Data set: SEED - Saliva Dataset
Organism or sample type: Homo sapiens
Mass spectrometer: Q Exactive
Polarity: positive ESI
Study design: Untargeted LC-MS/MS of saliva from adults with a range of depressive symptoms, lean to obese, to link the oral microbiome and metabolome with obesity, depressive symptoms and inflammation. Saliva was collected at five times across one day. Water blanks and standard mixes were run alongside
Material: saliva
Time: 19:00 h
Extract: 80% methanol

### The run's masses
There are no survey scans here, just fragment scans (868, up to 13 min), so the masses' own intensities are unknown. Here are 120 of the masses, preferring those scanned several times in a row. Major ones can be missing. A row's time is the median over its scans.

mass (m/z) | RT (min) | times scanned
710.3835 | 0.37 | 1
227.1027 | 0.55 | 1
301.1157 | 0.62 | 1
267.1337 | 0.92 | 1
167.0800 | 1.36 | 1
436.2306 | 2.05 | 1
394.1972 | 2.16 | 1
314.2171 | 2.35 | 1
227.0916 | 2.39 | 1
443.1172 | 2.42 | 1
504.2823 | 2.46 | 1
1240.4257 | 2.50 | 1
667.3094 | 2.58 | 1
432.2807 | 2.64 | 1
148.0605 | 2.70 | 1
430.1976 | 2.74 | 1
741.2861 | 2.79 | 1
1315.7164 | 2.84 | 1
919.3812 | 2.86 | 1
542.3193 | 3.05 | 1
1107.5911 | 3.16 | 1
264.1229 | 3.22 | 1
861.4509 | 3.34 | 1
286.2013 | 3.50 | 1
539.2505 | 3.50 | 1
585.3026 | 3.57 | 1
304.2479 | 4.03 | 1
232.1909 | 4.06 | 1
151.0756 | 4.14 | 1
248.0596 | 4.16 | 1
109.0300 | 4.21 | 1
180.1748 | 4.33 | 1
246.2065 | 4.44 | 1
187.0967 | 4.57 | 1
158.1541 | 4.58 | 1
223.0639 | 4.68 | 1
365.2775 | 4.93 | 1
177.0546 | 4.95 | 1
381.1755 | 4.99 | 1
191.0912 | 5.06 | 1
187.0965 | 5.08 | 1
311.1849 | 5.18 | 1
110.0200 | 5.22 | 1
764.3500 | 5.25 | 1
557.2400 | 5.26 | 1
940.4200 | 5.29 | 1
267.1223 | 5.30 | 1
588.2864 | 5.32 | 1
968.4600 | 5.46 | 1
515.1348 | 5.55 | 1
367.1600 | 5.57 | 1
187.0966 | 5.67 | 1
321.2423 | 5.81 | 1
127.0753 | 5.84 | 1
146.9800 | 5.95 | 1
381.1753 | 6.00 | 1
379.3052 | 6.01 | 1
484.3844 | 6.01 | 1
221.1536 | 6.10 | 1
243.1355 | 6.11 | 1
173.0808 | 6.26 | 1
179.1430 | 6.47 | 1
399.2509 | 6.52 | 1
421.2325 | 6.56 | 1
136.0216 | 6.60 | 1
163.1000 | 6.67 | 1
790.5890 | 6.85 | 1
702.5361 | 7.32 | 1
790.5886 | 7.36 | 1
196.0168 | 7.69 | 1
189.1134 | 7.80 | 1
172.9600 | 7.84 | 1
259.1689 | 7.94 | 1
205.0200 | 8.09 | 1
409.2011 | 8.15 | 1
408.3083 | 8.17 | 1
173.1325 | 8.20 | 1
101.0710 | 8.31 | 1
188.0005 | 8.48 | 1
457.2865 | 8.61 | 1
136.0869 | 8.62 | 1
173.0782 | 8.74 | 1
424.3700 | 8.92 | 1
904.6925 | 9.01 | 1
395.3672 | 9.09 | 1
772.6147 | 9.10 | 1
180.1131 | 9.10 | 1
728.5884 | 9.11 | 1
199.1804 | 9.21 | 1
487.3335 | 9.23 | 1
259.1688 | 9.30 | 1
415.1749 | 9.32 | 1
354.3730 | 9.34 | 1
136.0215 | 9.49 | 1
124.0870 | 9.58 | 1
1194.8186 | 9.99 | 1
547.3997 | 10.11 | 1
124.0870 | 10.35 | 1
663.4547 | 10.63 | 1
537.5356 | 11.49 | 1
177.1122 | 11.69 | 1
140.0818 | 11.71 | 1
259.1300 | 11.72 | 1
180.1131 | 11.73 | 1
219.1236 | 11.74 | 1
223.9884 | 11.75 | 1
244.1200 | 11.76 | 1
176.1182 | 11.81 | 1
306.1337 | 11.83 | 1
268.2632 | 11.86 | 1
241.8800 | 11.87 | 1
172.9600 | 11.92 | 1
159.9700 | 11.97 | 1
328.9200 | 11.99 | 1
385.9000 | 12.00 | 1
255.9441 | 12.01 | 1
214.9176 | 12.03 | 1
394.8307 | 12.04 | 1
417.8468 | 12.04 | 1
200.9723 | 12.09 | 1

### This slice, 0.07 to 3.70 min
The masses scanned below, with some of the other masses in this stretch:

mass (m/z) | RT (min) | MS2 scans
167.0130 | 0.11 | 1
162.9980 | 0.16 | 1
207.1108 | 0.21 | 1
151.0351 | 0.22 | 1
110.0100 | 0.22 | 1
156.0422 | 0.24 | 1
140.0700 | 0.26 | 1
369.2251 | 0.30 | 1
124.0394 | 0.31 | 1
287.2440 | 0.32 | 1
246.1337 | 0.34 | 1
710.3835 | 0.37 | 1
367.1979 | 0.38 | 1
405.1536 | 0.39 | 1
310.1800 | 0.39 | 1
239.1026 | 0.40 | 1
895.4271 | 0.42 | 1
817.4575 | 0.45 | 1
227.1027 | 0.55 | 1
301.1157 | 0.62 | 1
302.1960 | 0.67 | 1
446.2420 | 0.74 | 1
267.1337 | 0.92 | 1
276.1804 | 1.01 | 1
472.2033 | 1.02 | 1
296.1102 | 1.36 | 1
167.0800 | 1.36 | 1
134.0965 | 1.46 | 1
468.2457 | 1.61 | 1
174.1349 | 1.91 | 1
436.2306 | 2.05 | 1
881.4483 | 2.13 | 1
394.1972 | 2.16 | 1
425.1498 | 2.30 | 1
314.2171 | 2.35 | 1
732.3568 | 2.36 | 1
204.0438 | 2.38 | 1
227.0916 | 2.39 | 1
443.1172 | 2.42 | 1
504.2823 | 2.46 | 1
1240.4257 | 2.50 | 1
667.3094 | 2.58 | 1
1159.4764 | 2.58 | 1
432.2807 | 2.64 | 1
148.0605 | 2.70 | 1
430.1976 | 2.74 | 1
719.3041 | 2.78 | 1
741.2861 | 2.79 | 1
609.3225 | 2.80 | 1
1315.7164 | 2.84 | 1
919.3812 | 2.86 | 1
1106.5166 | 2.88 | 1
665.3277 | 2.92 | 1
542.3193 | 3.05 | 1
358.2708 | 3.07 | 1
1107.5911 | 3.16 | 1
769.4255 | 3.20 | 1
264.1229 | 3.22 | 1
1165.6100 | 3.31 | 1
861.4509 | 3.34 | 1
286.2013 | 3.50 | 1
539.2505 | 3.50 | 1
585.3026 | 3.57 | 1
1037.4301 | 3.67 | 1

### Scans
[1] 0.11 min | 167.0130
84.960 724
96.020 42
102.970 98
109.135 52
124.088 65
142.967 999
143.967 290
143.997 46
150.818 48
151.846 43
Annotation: Reads as inorganic or metal-containing ion. Confidence 0.80.

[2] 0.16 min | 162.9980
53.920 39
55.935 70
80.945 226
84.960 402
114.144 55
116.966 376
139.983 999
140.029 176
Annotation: Reads as inorganic or metal-containing ion. Confidence 0.80.

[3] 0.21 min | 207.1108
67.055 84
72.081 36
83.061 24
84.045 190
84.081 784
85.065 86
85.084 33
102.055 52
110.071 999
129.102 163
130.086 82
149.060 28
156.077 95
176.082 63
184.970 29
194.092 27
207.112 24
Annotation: Ion formula probably C9H16N2NaO2+. Another ion of the same compound would help confirm this. Confidence 0.65.
Assigned peaks:
- 67.055 C5H7+
- 84.045 C4H6NO+
- 84.081 C5H10N+
- 85.065 C5H9O+
- 102.055 C4H8NO2+
- 129.102 C6H13N2O+
- 130.086 C6H12NO2+
- 207.112 precursor

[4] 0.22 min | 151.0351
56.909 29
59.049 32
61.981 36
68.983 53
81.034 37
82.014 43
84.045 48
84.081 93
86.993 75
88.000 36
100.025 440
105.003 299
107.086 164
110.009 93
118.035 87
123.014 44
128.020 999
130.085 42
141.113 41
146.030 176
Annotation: Likely magnesium adduct ion: MgC5H7N2O2+. Confidence 0.79.

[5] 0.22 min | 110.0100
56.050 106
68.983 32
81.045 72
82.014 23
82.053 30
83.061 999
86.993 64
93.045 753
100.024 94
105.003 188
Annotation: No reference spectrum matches. No confident formula.

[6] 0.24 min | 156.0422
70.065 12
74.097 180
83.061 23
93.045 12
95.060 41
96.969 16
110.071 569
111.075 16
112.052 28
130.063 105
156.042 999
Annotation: Reads as inorganic or metal-containing ion. A better scan would help confirm this. Confidence 0.78.

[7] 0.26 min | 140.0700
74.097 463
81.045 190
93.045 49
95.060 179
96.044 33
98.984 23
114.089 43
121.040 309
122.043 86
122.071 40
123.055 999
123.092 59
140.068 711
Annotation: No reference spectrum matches. No confident formula. Low-mass fragments fit 95.060 C5H7N2+, 81.045 C4H5N2+, 74.097 C4H12N+.

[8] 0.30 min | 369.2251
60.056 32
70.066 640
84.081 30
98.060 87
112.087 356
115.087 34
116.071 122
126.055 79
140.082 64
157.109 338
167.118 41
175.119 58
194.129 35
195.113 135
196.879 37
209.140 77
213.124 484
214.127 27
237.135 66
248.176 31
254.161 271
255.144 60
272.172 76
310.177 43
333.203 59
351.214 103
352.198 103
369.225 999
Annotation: Likely H-arg-pro-pro-oh sulfate salt, NC(N)=NCCCC(N)C(=O)N1CCCC1C(=O)N1CCCC1C(=O)O or a close isomer (C16H28N6O4, [M+H]+). Confidence 0.76. Class: Polypeptides.
Assigned peaks:
- 70.066 C4H8N+
- 84.081 C5H10N+
- 98.060 C5H8NO+
- 112.087 C5H10N3+
- 115.087 C5H11N2O+
- 116.071 C5H10NO2+
- 126.055 C6H8NO2+
- 140.082 C6H10N3O+
- 157.109 C6H13N4O+
- 167.118 C9H15N2O+
- 175.119 C6H15N4O2+
- 194.129 C10H16N3O+
- 195.113 C10H15N2O2+
- 209.140 C10H17N4O+
- 213.124 C10H17N2O3+
- 237.135 C11H17N4O2+
- 248.176 C14H22N3O+
- 254.161 C11H20N5O2+
- 272.172 C11H22N5O3+
- 310.177 C15H24N3O4+
- 333.203 C16H25N6O2+
- 351.214 C16H27N6O3+
- 352.198 C16H26N5O4+
- 369.225 precursor

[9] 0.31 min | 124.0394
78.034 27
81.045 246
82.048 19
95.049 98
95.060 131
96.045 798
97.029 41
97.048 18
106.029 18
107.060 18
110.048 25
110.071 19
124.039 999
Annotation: Likely formula C6H5NO2 ([M+H]+, ion C6H6NO2+). Confidence 0.75.
Structure candidates for C6H5NO2 [M+H]+, most likely first:
- 5-iminocyclohex-3-ene-1,2-dione, N=C1C=CC(=O)C(=O)C1 (0.06)
- 6-iminocyclohex-3-ene-1,2-dione, N=C1CC=CC(=O)C1=O (0.06)
- not listed (0.88)
Assigned peaks:
- 96.045 C5H6NO+
- 97.029 C5H5O2+
- 124.039 precursor

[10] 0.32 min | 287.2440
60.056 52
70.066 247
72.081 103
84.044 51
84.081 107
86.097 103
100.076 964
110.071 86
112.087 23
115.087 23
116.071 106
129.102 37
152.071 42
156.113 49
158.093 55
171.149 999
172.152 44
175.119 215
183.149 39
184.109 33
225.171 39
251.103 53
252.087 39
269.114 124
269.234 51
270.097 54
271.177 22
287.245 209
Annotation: [M+H]+ of C14H30N4O2; best candidate, uncertain: N1,N12-Diacetylspermine, CC(=O)NCCCNCCCCNCCCNC(C)=O. Confidence 0.70. Class: Carboximidic acids and derivatives.
Structure candidates for C14H30N4O2 [M+H]+, most likely first:
- N1,N12-Diacetylspermine, CC(=O)NCCCNCCCCNCCCNC(C)=O (0.70)
- not listed (0.30)
Assigned peaks:
- 70.066 C4H8N+
- 72.081 C4H10N+
- 84.044 C4H6NO+
- 84.081 C5H10N+
- 86.097 C5H12N+
- 100.076 C5H10NO+
- 110.071 C5H8N3+
- 116.071 C5H10NO2+
- 152.071 C8H10NO2+
- 156.113 C7H14N3O+
- 158.093 C6H12N3O2+
- 171.149 C9H19N2O+
- 175.119 C6H15N4O2+
- 269.234 C14H29N4O+
- 287.245 precursor

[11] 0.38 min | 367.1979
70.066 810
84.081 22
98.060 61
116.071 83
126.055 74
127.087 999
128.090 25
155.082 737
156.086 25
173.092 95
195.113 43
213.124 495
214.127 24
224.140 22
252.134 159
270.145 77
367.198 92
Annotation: [M+H]+ of C17H26N4O5; a weak lead is NCC(=O)N1CCCC1C(=O)N1CCCC1C(=O)N1CCCC1C(=O)O or something close to it. Confidence 0.65. Class: Polypeptides.
Assigned peaks:
- 70.066 C4H8N+
- 98.060 C5H8NO+
- 116.071 C5H10NO2+
- 126.055 C6H8NO2+
- 127.087 C6H11N2O+
- 155.082 C7H11N2O2+
- 173.092 C7H13N2O3+
- 195.113 C10H15N2O2+
- 213.124 C10H17N2O3+
- 252.134 C12H18N3O3+
- 270.145 C12H20N3O4+
- 367.198 precursor

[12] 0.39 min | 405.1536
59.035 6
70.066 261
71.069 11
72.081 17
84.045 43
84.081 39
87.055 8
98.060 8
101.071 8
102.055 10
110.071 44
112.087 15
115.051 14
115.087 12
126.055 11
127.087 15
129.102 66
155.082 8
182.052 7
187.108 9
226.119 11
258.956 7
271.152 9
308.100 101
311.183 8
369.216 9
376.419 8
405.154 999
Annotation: Elutes with scan 11, and the two masses fit one molecule, C17H26N4O5, as [M+H]+ there and [M+K]+ here. The ion is then C17H26KN4O5+.
Assigned peaks:
- 70.066 C4H8N+
- 72.081 C4H10N+
- 84.045 C4H6NO+
- 84.081 C5H10N+
- 110.071 C5H8N3+
- 112.087 C5H10N3+
- 115.051 C4H7N2O2+
- 115.087 C5H11N2O+
- 126.055 C6H8NO2+
- 127.087 C6H11N2O+
- 129.102 C6H13N2O+
- 226.119 C10H16N3O3+
- 308.100 C12H19KN3O4+
- 405.154 precursor

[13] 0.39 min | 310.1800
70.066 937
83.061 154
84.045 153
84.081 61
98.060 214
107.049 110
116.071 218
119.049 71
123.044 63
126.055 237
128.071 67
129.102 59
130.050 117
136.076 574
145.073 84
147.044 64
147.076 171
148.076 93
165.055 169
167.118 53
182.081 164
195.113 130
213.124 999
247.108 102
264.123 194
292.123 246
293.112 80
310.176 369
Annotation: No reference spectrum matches. Formula candidates: C12H28N3O4S+, score 0.12. Low-mass fragments fit 147.076 C5H11N2O3+, 136.076 C8H10NO+, 128.071 C6H10NO2+, 126.055 C6H8NO2+, 123.044 C7H7O2+, 116.071 C5H10NO2+, 107.049 C7H7O+, 98.060 C5H8NO+, 84.081 C5H10N+, 84.045 C4H6NO+, 83.061 C4H7N2+, 70.066 C4H8N+. Commonly read as 136.076 (tyrosine immonium), 84.045 (glutamate or glutamine fragment), 70.066 (proline immonium), though other structures fit.

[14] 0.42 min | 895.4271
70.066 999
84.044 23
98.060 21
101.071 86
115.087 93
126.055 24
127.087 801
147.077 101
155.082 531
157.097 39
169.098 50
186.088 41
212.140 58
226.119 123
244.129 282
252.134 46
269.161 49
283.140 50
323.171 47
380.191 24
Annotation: Ion formula probably C37H59N12O14+. Confidence 0.62.
Assigned peaks:
- 70.066 C4H8N+
- 101.071 C4H9N2O+
- 115.087 C5H11N2O+
- 127.087 C6H11N2O+
- 147.077 C5H11N2O3+
- 155.082 C7H11N2O2+
- 169.098 C8H13N2O2+
- 186.088 C7H12N3O3+
- 212.140 C10H18N3O2+
- 226.119 C10H16N3O3+
- 244.129 C10H18N3O4+
- 252.134 C12H18N3O3+

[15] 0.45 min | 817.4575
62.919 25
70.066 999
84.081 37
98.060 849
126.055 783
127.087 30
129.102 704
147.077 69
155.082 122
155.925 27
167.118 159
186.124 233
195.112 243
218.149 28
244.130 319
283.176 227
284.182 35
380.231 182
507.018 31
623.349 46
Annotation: Likely formula C38H60N10O10 ([M+H]+, ion C38H61N10O10+). Confidence 0.86. Class: Polypeptides.
Assigned peaks:
- 70.066 C4H8N+
- 98.060 C5H8NO+
- 126.055 C6H8NO2+
- 129.102 C6H13N2O+
- 147.077 C5H11N2O3+
- 155.082 C7H11N2O2+
- 167.118 C9H15N2O+
- 186.124 C8H16N3O2+
- 195.112 C10H15N2O2+

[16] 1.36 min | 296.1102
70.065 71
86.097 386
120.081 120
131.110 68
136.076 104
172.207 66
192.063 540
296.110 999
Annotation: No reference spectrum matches. Formula candidates: C12H19NNaO6+, score 0.14. Low-mass fragments fit 136.076 C8H10NO+, 120.081 C8H10N+, 86.097 C5H12N+, 70.065 C4H8N+. Commonly read as 136.076 (tyrosine immonium), 120.081 (phenylalanine immonium), 86.097 (leucine or isoleucine immonium), though other structures fit.

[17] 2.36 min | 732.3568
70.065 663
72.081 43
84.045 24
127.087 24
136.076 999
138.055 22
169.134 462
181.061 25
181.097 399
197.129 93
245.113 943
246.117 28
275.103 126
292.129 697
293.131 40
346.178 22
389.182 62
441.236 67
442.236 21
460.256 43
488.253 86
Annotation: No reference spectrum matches. No confident formula. Low-mass fragments fit 169.134 C9H17N2O+, 136.076 C8H10NO+, 70.065 C4H8N+. Commonly read as 136.076 (tyrosine immonium), 70.065 (proline immonium), though other structures fit.

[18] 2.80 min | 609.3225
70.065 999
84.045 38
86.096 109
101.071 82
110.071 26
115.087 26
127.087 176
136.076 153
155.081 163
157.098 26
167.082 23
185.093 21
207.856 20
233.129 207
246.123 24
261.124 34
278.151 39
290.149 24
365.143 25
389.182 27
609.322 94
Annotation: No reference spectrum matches. No confident formula. Low-mass fragments fit 136.076 C8H10NO+, 127.087 C6H11N2O+, 101.071 C4H9N2O+, 86.096 C5H12N+, 70.065 C4H8N+. Commonly read as 136.076 (tyrosine immonium), 70.065 (proline immonium), though other structures fit.

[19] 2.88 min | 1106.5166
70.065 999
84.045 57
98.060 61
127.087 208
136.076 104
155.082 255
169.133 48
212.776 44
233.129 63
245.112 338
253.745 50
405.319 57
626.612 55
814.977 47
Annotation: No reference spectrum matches. No confident formula. Low-mass fragments fit 136.076 C8H10NO+, 84.045 C4H6NO+, 70.065 C4H8N+. Commonly read as 70.065 (proline immonium), though other structures fit.

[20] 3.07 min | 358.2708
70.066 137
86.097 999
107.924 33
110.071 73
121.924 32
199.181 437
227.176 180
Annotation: Likely formula C18H35N3O4 ([M+H]+, ion C18H36N3O4+). Confidence 0.98.
Structure candidates for C18H35N3O4 [M+H]+, most likely first:
- Leu-leu-leu, CC(C)CC(N)C(=O)NC(CC(C)C)C(=O)NC(CC(C)C)C(=O)O (0.15)
- Ile-Ile-Ile, CCC(C)C(N)C(=O)NC(C(=O)NC(C(=O)O)C(C)CC)C(C)CC (0.04)
- not listed (0.81)
Assigned peaks:
- 70.066 C4H8N+
- 86.097 C5H12N+
- 110.071 C5H8N3+
- 199.181 C11H23N2O+
- 227.176 C12H23N2O2+

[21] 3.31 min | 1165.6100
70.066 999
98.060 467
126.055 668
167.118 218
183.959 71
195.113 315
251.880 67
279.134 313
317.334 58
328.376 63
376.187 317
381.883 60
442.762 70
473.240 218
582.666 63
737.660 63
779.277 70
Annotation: Likely formula C26H42N6O9 ([2M+H]+, ion C52H85N12O18+). Another ion of the same compound would help confirm this. Confidence 0.70.
Assigned peaks:
- 70.066 C4H8N+
- 98.060 C5H8NO+
- 126.055 C6H8NO2+
- 167.118 C9H15N2O+
- 195.113 C10H15N2O2+

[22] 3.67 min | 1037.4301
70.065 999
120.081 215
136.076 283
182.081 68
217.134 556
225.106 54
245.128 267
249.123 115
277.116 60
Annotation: Ion formula probably C52H61N8O15+. Confidence 0.66.
Assigned peaks:
- 70.065 C4H8N+
- 120.081 C8H10N+
- 136.076 C8H10NO+
- 182.081 C9H12NO3+
- 217.134 C13H17N2O+
- 245.128 C14H17N2O2+
- 249.123 C13H17N2O3+
- 277.116 C10H13N8O2+

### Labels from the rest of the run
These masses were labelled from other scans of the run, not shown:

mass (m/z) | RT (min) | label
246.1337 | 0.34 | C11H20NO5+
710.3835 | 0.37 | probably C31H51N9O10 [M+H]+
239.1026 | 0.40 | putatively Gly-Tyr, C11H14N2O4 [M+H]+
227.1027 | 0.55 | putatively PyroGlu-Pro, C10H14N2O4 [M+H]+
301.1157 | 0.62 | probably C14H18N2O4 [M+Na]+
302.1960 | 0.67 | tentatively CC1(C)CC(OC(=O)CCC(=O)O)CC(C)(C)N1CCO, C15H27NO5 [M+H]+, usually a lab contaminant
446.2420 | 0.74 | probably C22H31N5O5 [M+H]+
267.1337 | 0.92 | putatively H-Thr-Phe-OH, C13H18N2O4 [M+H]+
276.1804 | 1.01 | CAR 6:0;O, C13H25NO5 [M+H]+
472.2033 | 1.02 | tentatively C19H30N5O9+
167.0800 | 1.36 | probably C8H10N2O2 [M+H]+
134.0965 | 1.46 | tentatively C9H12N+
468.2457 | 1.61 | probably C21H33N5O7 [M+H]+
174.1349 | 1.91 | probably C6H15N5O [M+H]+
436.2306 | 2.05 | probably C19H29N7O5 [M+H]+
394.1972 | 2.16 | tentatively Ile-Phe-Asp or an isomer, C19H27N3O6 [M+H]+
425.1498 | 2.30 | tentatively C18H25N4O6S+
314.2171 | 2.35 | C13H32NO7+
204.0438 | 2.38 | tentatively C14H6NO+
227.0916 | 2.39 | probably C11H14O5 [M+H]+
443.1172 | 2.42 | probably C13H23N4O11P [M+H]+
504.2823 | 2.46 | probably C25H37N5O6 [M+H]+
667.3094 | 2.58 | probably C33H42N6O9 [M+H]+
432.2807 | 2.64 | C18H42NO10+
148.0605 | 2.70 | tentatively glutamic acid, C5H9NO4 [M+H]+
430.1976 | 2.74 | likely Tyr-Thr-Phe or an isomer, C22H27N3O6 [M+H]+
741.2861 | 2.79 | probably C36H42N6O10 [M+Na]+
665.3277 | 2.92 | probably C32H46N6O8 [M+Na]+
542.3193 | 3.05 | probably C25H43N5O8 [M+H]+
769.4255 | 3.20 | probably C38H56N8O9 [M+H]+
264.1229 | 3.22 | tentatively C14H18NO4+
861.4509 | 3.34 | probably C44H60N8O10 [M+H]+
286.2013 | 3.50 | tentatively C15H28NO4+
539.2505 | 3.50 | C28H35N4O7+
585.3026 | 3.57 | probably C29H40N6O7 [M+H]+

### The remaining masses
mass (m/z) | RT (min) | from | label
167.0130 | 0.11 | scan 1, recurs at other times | probably an inorganic or metal-containing ion (perhaps background, or a peak's tail)
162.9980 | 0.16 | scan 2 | probably an inorganic or metal-containing ion
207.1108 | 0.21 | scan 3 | tentatively C9H16N2NaO2+
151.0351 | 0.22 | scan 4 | probably a magnesium adduct ion
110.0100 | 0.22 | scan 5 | not assigned
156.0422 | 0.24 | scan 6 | probably an inorganic or metal-containing ion
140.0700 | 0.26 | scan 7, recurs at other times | not assigned (perhaps background, or a peak's tail)
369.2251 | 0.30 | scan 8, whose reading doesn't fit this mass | not assigned
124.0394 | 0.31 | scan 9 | probably C6H5NO2 [M+H]+
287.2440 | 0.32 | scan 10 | tentatively N1,N12-Diacetylspermine, C14H30N4O2 [M+H]+
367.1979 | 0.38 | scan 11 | tentatively NCC(=O)N1CCCC1C(=O)N1CCCC1C(=O)N1CCCC1C(=O)O or an isomer, C17H26N4O5 [M+H]+
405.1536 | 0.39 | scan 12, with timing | probably [M+K]+ of the molecule that gives 367.1979 (tentatively NCC(=O)N1CCCC1C(=O)N1CCCC1C(=O)N1CCCC1C(=O)O or an isomer)
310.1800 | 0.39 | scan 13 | not assigned
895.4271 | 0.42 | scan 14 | tentatively C37H59N12O14+
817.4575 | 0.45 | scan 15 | probably C38H60N10O10 [M+H]+
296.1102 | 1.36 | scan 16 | not assigned
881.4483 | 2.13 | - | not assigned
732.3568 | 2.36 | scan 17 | not assigned
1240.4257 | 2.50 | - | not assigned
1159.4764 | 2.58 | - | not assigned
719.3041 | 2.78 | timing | probably [M+H]+ of the molecule that gives 741.2861 (C36H42N6O10)
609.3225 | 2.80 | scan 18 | not assigned
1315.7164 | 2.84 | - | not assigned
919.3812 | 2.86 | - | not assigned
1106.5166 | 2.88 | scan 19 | not assigned
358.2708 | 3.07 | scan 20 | probably C18H35N3O4 [M+H]+
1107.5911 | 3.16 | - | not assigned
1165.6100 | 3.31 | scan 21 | probably C26H42N6O9 [2M+H]+
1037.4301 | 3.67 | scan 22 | tentatively C52H61N8O15+

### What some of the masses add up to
- At 0.38 min, 2 masses probably come from one molecule, tentatively NCC(=O)N1CCCC1C(=O)N1CCCC1C(=O)N1CCCC1C(=O)O or an isomer (C17H26N4O5): 367.1979 [M+H]+ and 405.1536 [M+K]+.
- At 2.79 min, 2 masses probably come from one molecule, C36H42N6O10: 741.2861 [M+Na]+ and 719.3041 [M+H]+.